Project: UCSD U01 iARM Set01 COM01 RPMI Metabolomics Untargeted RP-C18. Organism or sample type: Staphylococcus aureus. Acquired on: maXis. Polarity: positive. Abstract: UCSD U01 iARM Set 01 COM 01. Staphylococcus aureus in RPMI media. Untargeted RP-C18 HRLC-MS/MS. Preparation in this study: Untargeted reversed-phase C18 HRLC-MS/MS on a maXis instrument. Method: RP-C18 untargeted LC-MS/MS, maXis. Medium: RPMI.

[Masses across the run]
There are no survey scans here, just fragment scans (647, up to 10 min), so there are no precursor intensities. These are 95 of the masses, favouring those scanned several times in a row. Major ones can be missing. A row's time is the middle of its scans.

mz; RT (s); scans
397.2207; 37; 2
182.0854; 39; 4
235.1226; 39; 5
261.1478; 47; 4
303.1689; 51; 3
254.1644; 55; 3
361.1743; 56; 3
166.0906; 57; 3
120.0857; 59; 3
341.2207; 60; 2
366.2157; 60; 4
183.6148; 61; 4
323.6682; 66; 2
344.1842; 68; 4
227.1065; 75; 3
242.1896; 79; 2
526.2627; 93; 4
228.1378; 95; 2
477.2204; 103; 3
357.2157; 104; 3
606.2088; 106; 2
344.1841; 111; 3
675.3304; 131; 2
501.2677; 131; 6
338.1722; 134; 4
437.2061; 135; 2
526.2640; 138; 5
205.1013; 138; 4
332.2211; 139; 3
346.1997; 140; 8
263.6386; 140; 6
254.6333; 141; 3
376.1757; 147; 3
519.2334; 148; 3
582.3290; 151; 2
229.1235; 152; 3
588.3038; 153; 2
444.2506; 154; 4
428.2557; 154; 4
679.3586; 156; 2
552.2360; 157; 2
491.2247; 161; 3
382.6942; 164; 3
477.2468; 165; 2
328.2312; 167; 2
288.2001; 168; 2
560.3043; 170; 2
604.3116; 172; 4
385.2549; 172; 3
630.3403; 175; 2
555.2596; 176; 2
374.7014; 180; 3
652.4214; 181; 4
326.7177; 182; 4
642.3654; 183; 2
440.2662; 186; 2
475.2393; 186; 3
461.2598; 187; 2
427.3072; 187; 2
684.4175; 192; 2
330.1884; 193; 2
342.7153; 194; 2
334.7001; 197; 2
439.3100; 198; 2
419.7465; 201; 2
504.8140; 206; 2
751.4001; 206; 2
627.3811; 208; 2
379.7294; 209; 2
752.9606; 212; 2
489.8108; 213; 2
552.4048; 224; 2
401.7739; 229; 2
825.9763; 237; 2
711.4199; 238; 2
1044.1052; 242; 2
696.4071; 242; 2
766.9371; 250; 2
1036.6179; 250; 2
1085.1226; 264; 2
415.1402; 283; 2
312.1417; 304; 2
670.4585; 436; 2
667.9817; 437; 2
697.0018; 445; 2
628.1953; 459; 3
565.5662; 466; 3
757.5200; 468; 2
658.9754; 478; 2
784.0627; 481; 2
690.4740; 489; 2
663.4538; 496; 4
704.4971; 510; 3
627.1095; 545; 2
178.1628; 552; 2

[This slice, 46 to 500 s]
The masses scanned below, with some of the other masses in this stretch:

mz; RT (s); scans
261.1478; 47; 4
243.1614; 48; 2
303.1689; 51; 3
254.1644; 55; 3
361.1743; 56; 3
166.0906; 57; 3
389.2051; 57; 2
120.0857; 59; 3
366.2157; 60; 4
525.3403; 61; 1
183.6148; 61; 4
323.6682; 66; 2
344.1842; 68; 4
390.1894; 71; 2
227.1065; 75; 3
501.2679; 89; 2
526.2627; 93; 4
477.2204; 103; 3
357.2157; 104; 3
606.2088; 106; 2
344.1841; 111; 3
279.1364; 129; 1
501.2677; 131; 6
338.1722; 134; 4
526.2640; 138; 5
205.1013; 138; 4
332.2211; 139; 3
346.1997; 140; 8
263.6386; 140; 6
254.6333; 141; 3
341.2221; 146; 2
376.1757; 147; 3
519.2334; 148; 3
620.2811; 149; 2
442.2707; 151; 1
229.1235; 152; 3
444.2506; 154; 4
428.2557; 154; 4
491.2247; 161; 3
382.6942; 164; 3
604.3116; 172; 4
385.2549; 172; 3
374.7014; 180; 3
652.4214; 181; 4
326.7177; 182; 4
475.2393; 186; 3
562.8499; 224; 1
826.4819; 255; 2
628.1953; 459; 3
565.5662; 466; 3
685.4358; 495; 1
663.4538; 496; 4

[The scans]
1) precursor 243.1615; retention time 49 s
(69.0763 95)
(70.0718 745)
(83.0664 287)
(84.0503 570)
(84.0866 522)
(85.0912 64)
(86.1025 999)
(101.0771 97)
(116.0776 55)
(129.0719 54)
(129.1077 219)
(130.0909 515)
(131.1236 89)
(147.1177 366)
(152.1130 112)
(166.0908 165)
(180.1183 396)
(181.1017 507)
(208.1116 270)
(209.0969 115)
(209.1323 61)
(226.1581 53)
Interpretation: Best ion formula, uncertain: C13H23O4+. The call may need more than this one scan. Some main peaks are unassigned, so the spectrum may be mixed.

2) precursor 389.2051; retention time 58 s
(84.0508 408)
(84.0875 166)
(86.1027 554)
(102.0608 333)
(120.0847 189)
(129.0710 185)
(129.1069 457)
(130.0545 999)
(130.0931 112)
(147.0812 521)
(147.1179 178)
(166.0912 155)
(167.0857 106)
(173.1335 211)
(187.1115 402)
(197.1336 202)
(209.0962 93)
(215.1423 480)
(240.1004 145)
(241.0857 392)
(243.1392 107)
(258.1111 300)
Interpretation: Likely formula C16H28N4O7 ([M+H]+, ion C16H29N4O7+).

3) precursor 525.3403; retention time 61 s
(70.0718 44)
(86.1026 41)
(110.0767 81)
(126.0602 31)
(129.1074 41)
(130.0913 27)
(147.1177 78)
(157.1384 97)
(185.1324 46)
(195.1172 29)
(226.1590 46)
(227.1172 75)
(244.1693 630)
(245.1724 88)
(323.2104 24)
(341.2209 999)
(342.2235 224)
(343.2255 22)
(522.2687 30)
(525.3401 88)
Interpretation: Best ion formula, uncertain: C25H45N6O6+.
Peak assignments:
147.1177: C11H15+
185.1324: C14H17+
226.1590: C16H20N+
227.1172: C14H15N2O+
244.1693: C16H22NO+
341.2209: C16H29N4O4+ (C9H16N2O2 lost)
525.3401: C25H45N6O6+ precursor

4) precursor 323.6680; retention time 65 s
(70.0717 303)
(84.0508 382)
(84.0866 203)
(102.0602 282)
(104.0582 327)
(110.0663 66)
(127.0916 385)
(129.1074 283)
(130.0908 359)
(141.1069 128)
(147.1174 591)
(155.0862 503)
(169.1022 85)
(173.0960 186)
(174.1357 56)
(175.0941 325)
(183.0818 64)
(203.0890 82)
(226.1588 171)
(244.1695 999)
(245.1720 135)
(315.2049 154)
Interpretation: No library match. No confident formula.

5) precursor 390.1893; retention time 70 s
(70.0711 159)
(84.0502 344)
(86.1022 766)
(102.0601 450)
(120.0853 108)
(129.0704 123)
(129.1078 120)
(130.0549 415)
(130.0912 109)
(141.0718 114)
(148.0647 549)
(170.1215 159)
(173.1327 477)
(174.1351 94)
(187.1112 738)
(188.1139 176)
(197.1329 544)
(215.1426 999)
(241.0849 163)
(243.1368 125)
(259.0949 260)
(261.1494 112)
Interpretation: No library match. No confident formula. Mass differences fit C8H13NO5 to 187.1112.

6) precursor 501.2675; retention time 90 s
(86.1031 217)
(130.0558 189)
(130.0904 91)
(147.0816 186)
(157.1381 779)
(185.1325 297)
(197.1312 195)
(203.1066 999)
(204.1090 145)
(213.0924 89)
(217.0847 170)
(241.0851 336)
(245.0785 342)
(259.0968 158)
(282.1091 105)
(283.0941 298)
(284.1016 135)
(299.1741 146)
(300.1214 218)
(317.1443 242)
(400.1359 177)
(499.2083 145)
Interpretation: Likely formula C21H36N6O8 ([M+H]+, ion C21H37N6O8+). Class: Polypeptides. A better scan would help confirm this.
Possible structures for C21H36N6O8 [M+H]+ (probability):
CC(C)CC(NC(=O)C(C)N)C(=O)NC(CC(N)=O)C(=O)N1CCCC1C(=O)NC(CO)C(=O)O (in silico) 6%
CCC(C)C(NC(=O)C(C)N)C(=O)NC(CC(N)=O)C(=O)N1CCCC1C(=O)NC(CO)C(=O)O (in silico) 4%
other 90%
Peak assignments:
147.0816: C10H11O+
185.1325: C14H17+
197.1312: C15H17+
203.1066: C13H15O2+
282.1091: C12H16N3O5+
283.0941: C12H15N2O6+
284.1016: C10H14N5O5+
300.1214: C12H18N3O6+

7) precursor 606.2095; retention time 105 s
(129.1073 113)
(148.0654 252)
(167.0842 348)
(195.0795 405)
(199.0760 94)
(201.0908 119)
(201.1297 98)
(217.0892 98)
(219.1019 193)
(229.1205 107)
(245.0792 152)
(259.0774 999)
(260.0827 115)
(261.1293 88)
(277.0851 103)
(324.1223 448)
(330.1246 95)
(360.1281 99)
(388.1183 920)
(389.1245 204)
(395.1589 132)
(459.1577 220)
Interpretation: Likely formula C23H35N5O12S ([M+H]+, ion C23H36N5O12S+).
Possible structures for C23H35N5O12S [M+H]+ (probability):
CC(NC(=O)C(CCC(=O)O)NC(=O)C(CCS(C)=O)NC(=O)C1CCC(=O)N1)C(=O)NC(CCC(=O)O)C(=O)O (in silico) 21%
other 79%
Peak assignments:
201.0908: C13H13O2+
217.0892: C10H17O3S+
219.1019: C13H15O3+

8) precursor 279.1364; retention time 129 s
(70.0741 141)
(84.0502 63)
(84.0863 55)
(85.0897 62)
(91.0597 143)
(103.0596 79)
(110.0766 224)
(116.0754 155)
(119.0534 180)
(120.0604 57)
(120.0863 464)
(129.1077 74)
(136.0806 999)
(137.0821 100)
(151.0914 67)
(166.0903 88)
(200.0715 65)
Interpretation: Best ion formula, uncertain: C14H19N2O4+. The call may need more than this one scan. Some main peaks are unassigned, so the spectrum may be mixed.

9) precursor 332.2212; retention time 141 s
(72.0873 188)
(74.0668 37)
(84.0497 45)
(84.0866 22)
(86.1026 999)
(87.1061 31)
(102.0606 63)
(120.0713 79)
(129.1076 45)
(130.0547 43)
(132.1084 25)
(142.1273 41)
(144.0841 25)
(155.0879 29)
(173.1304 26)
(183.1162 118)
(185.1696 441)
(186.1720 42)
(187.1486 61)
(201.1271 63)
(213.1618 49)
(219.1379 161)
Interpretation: Best ion formula, uncertain: C15H30N3O5+. Some main peaks are unassigned, so the spectrum may be mixed.

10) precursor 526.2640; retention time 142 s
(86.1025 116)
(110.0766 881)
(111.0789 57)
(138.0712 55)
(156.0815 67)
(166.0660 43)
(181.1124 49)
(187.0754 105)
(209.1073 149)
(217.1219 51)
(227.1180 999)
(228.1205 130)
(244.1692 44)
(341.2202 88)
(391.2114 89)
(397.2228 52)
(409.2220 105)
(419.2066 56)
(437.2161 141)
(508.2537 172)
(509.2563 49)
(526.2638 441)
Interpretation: Tentatively CC(C)CC(NC(=O)CNC(=O)C(N)CCC(=O)O)C(=O)NC(Cc1cnc[nH]1)C(=O)NC(C)C(=O)O or a related isomer (C22H35N7O8, [M+H]+). Class: Polypeptides. A better scan would help confirm this.
Possible structures for C22H35N7O8 [M+H]+ (probability):
CC(C)CC(NC(=O)CNC(=O)C(N)CCC(=O)O)C(=O)NC(Cc1cnc[nH]1)C(=O)NC(C)C(=O)O 20%
other 80%
Peak assignments:
156.0815: C11H10N+
166.0660: C12H8N+
187.0754: C12H11O2+
209.1073: C14H13N2+
227.1180: C14H15N2O+
244.1692: C16H22NO+
409.2220: C18H29N6O5+ (C4H7NO3 lost)
419.2066: C19H27N6O5+ (C3H9NO3 lost)
437.2161: C19H29N6O6+ (C3H7NO2 lost)
508.2537: C22H34N7O7+ (H2O lost)
526.2638: C22H36N7O8+ precursor

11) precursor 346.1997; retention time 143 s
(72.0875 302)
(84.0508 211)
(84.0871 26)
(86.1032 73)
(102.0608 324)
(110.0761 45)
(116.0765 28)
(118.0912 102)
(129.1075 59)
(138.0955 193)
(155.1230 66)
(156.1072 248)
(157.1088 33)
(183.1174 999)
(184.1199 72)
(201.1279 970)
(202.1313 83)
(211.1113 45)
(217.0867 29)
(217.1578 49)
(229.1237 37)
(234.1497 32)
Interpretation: Best ion formula, uncertain: C15H28N3O6+. The call may need more than this one scan.
Possible structures for C15H27N3O6 [M+H]+ (probability):
Leu-Val-Asp, CC(C)CC(N)C(=O)NC(C(=O)NC(CC(=O)O)C(=O)O)C(C)C 24%
Ile-Val-Asp, CCC(C)C(N)C(=O)NC(C(=O)NC(CC(=O)O)C(=O)O)C(C)C 6%
other 70%
Peak assignments:
183.1174: C14H15+
201.1279: C14H17O+

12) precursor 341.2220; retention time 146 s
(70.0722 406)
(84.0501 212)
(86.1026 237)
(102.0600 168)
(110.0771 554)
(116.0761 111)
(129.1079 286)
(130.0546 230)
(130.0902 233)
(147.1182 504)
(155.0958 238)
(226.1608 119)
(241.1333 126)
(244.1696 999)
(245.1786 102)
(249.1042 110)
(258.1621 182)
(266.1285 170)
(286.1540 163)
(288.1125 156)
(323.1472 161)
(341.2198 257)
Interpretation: Best ion formula, uncertain: C16H29N4O4+. A better scan would help confirm this. Some main peaks are unassigned, so the spectrum may be mixed.

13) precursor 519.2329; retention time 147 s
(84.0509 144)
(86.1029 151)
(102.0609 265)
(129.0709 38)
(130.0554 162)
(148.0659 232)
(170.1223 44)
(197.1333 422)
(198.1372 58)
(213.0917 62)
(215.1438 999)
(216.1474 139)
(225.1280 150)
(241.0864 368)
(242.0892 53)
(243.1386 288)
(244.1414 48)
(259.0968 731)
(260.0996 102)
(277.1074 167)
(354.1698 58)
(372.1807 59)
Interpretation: Likely formula C21H34N4O11 ([M+H]+, ion C21H35N4O11+). Class: Polypeptides. A better scan would help confirm this.
Possible structures for C21H34N4O11 [M+H]+ (probability):
CC(C)CC(NC(=O)C(N)CCC(=O)O)C(=O)NC(CCC(=O)O)C(=O)NC(CCC(=O)O)C(=O)O (in silico) 12%
other 88%
Peak assignments:
197.1333: C15H17+
213.0917: C14H13O2+
215.1438: C15H19O+
225.1280: C16H17O+
241.0864: C15H13O3+
243.1386: C16H19O2+

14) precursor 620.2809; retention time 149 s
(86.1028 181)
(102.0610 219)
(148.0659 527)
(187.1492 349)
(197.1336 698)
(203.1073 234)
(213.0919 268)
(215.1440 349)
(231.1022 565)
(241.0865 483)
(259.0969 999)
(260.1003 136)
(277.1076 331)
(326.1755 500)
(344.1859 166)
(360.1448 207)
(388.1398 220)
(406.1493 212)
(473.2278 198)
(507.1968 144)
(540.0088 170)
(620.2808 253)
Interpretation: Likely formula C25H41N5O13 ([M+H]+, ion C25H42N5O13+). Class: Polypeptides. A better scan would help confirm this.
Peak assignments:
187.1492: C14H19+
197.1336: C15H17+
203.1073: C13H15O2+
213.0919: C14H13O2+
215.1440: C15H19O+
231.1022: C14H15O3+
241.0865: C15H13O3+
326.1755: C20H24NO3+
344.1859: C20H26NO4+
388.1398: C15H22N3O9+
406.1493: C15H24N3O10+
620.2808: C25H42N5O13+ precursor

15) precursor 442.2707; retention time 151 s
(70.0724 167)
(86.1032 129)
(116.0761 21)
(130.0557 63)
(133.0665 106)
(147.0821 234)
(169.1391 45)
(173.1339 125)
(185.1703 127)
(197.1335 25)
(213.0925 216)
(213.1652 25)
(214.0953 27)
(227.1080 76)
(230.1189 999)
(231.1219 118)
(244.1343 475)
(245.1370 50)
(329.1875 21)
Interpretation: Likely formula C20H35N5O6 ([M+H]+, ion C20H36N5O6+). A better scan would help confirm this.
Peak assignments:
133.0665: C9H9O+
147.0821: C10H11O+
173.1339: C13H17+
213.0925: C14H13O2+
227.1080: C15H15O2+
230.1189: C14H16NO2+

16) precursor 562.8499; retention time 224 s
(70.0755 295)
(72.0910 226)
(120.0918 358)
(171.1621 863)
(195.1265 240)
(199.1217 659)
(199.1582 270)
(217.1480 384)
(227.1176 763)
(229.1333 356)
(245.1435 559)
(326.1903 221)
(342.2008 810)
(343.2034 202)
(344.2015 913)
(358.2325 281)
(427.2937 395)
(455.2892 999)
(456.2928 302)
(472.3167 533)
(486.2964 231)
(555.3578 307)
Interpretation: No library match. No confident formula.

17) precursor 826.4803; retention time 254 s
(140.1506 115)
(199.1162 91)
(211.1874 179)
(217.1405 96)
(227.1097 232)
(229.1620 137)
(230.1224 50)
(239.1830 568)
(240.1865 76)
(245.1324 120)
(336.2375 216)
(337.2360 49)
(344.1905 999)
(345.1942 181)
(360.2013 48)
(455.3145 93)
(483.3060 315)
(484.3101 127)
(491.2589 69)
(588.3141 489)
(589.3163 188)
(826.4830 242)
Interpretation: Best ion formula, uncertain: C42H64N7O10+. A better scan would help confirm this.
Peak assignments:
217.1405: C7H17N6O2+
239.1830: C7H23N6O3+
245.1324: C19H17+

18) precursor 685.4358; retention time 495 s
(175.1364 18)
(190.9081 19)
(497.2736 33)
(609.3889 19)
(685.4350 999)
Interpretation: Best ion formula, uncertain: C42H63NaO4P+. Another ion of the same compound would help confirm this.

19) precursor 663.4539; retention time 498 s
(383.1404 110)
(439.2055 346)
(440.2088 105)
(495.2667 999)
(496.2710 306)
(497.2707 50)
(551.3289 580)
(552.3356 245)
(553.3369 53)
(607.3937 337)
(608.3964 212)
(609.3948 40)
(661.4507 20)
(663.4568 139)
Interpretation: Neutral formula C42H63O4P ([M+H]+); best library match Tris(2,4-di-tert-butylphenyl)phosphate, SMILES CC(C)(C)c1ccc(OP(=O)(Oc2ccc(C(C)(C)C)cc2C(C)(C)C)Oc2ccc(C(C)(C)C)cc2C(C)(C)C)c(C(C)(C)C)c1. Compound class: Organic acids and derivatives > Organic phosphoric acids and derivatives.
Peak assignments:
383.1404: C22H24O4P+
439.2055: C26H32O4P+
495.2667: C30H40O4P+ (C12H24 lost)
551.3289: C34H48O4P+ (C8H16 lost)
607.3937: C38H56O4P+ (C4H8 lost)

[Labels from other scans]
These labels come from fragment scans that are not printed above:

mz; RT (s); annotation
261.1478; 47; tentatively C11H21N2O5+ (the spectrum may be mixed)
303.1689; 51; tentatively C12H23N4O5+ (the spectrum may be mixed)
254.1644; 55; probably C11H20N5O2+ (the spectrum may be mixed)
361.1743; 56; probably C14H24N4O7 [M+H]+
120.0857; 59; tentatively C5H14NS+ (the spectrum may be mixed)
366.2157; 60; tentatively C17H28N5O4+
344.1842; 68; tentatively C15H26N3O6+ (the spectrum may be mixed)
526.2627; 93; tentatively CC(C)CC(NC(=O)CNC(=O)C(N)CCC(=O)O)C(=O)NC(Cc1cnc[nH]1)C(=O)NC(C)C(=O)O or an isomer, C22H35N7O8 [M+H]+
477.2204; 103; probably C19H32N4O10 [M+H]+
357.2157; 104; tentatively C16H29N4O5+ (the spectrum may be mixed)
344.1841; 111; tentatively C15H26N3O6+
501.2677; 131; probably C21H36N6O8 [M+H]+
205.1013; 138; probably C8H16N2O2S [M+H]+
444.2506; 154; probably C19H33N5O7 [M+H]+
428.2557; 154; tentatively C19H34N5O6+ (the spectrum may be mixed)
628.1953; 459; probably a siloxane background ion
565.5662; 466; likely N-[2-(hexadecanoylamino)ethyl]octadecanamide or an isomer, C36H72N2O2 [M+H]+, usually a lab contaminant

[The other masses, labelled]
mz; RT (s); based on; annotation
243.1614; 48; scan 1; tentatively C13H23O4+ (the spectrum may be mixed)
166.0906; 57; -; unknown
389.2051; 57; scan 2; probably C16H28N4O7 [M+H]+
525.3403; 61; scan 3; tentatively C25H45N6O6+
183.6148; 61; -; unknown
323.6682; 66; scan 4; unknown
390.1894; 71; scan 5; unknown
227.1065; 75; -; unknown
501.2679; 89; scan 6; probably C21H36N6O8 [M+H]+
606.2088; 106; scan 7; probably C23H35N5O12S [M+H]+
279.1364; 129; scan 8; tentatively C14H19N2O4+ (the spectrum may be mixed)
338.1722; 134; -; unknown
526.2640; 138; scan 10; tentatively CC(C)CC(NC(=O)CNC(=O)C(N)CCC(=O)O)C(=O)NC(Cc1cnc[nH]1)C(=O)NC(C)C(=O)O or an isomer, C22H35N7O8 [M+H]+
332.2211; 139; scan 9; tentatively C15H30N3O5+ (the spectrum may be mixed)
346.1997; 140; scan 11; tentatively C15H28N3O6+
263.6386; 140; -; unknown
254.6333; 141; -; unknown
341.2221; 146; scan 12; tentatively C16H29N4O4+ (the spectrum may be mixed)
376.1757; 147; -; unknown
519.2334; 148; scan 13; probably C21H34N4O11 [M+H]+
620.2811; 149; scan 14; probably C25H41N5O13 [M+H]+
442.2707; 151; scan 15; probably C20H35N5O6 [M+H]+
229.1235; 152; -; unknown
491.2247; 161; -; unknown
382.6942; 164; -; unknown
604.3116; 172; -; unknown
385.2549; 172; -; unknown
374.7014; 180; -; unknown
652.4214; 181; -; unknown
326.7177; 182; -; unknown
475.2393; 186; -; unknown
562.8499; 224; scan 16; unknown
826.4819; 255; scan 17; tentatively C42H64N7O10+
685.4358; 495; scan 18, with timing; probably [M+Na]+ of the molecule that gives 663.4538 (putatively Tris(2,4-di-tert-butylphenyl)phosphate), usually a lab contaminant
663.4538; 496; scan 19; putatively Tris(2,4-di-tert-butylphenyl)phosphate, C42H63O4P [M+H]+, usually a lab contaminant

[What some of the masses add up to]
- At 496 s, 2 masses probably come from one molecule, putatively Tris(2,4-di-tert-butylphenyl)phosphate (C42H63O4P), usually a lab contaminant: 663.4538 [M+H]+ and 685.4358 [M+Na]+.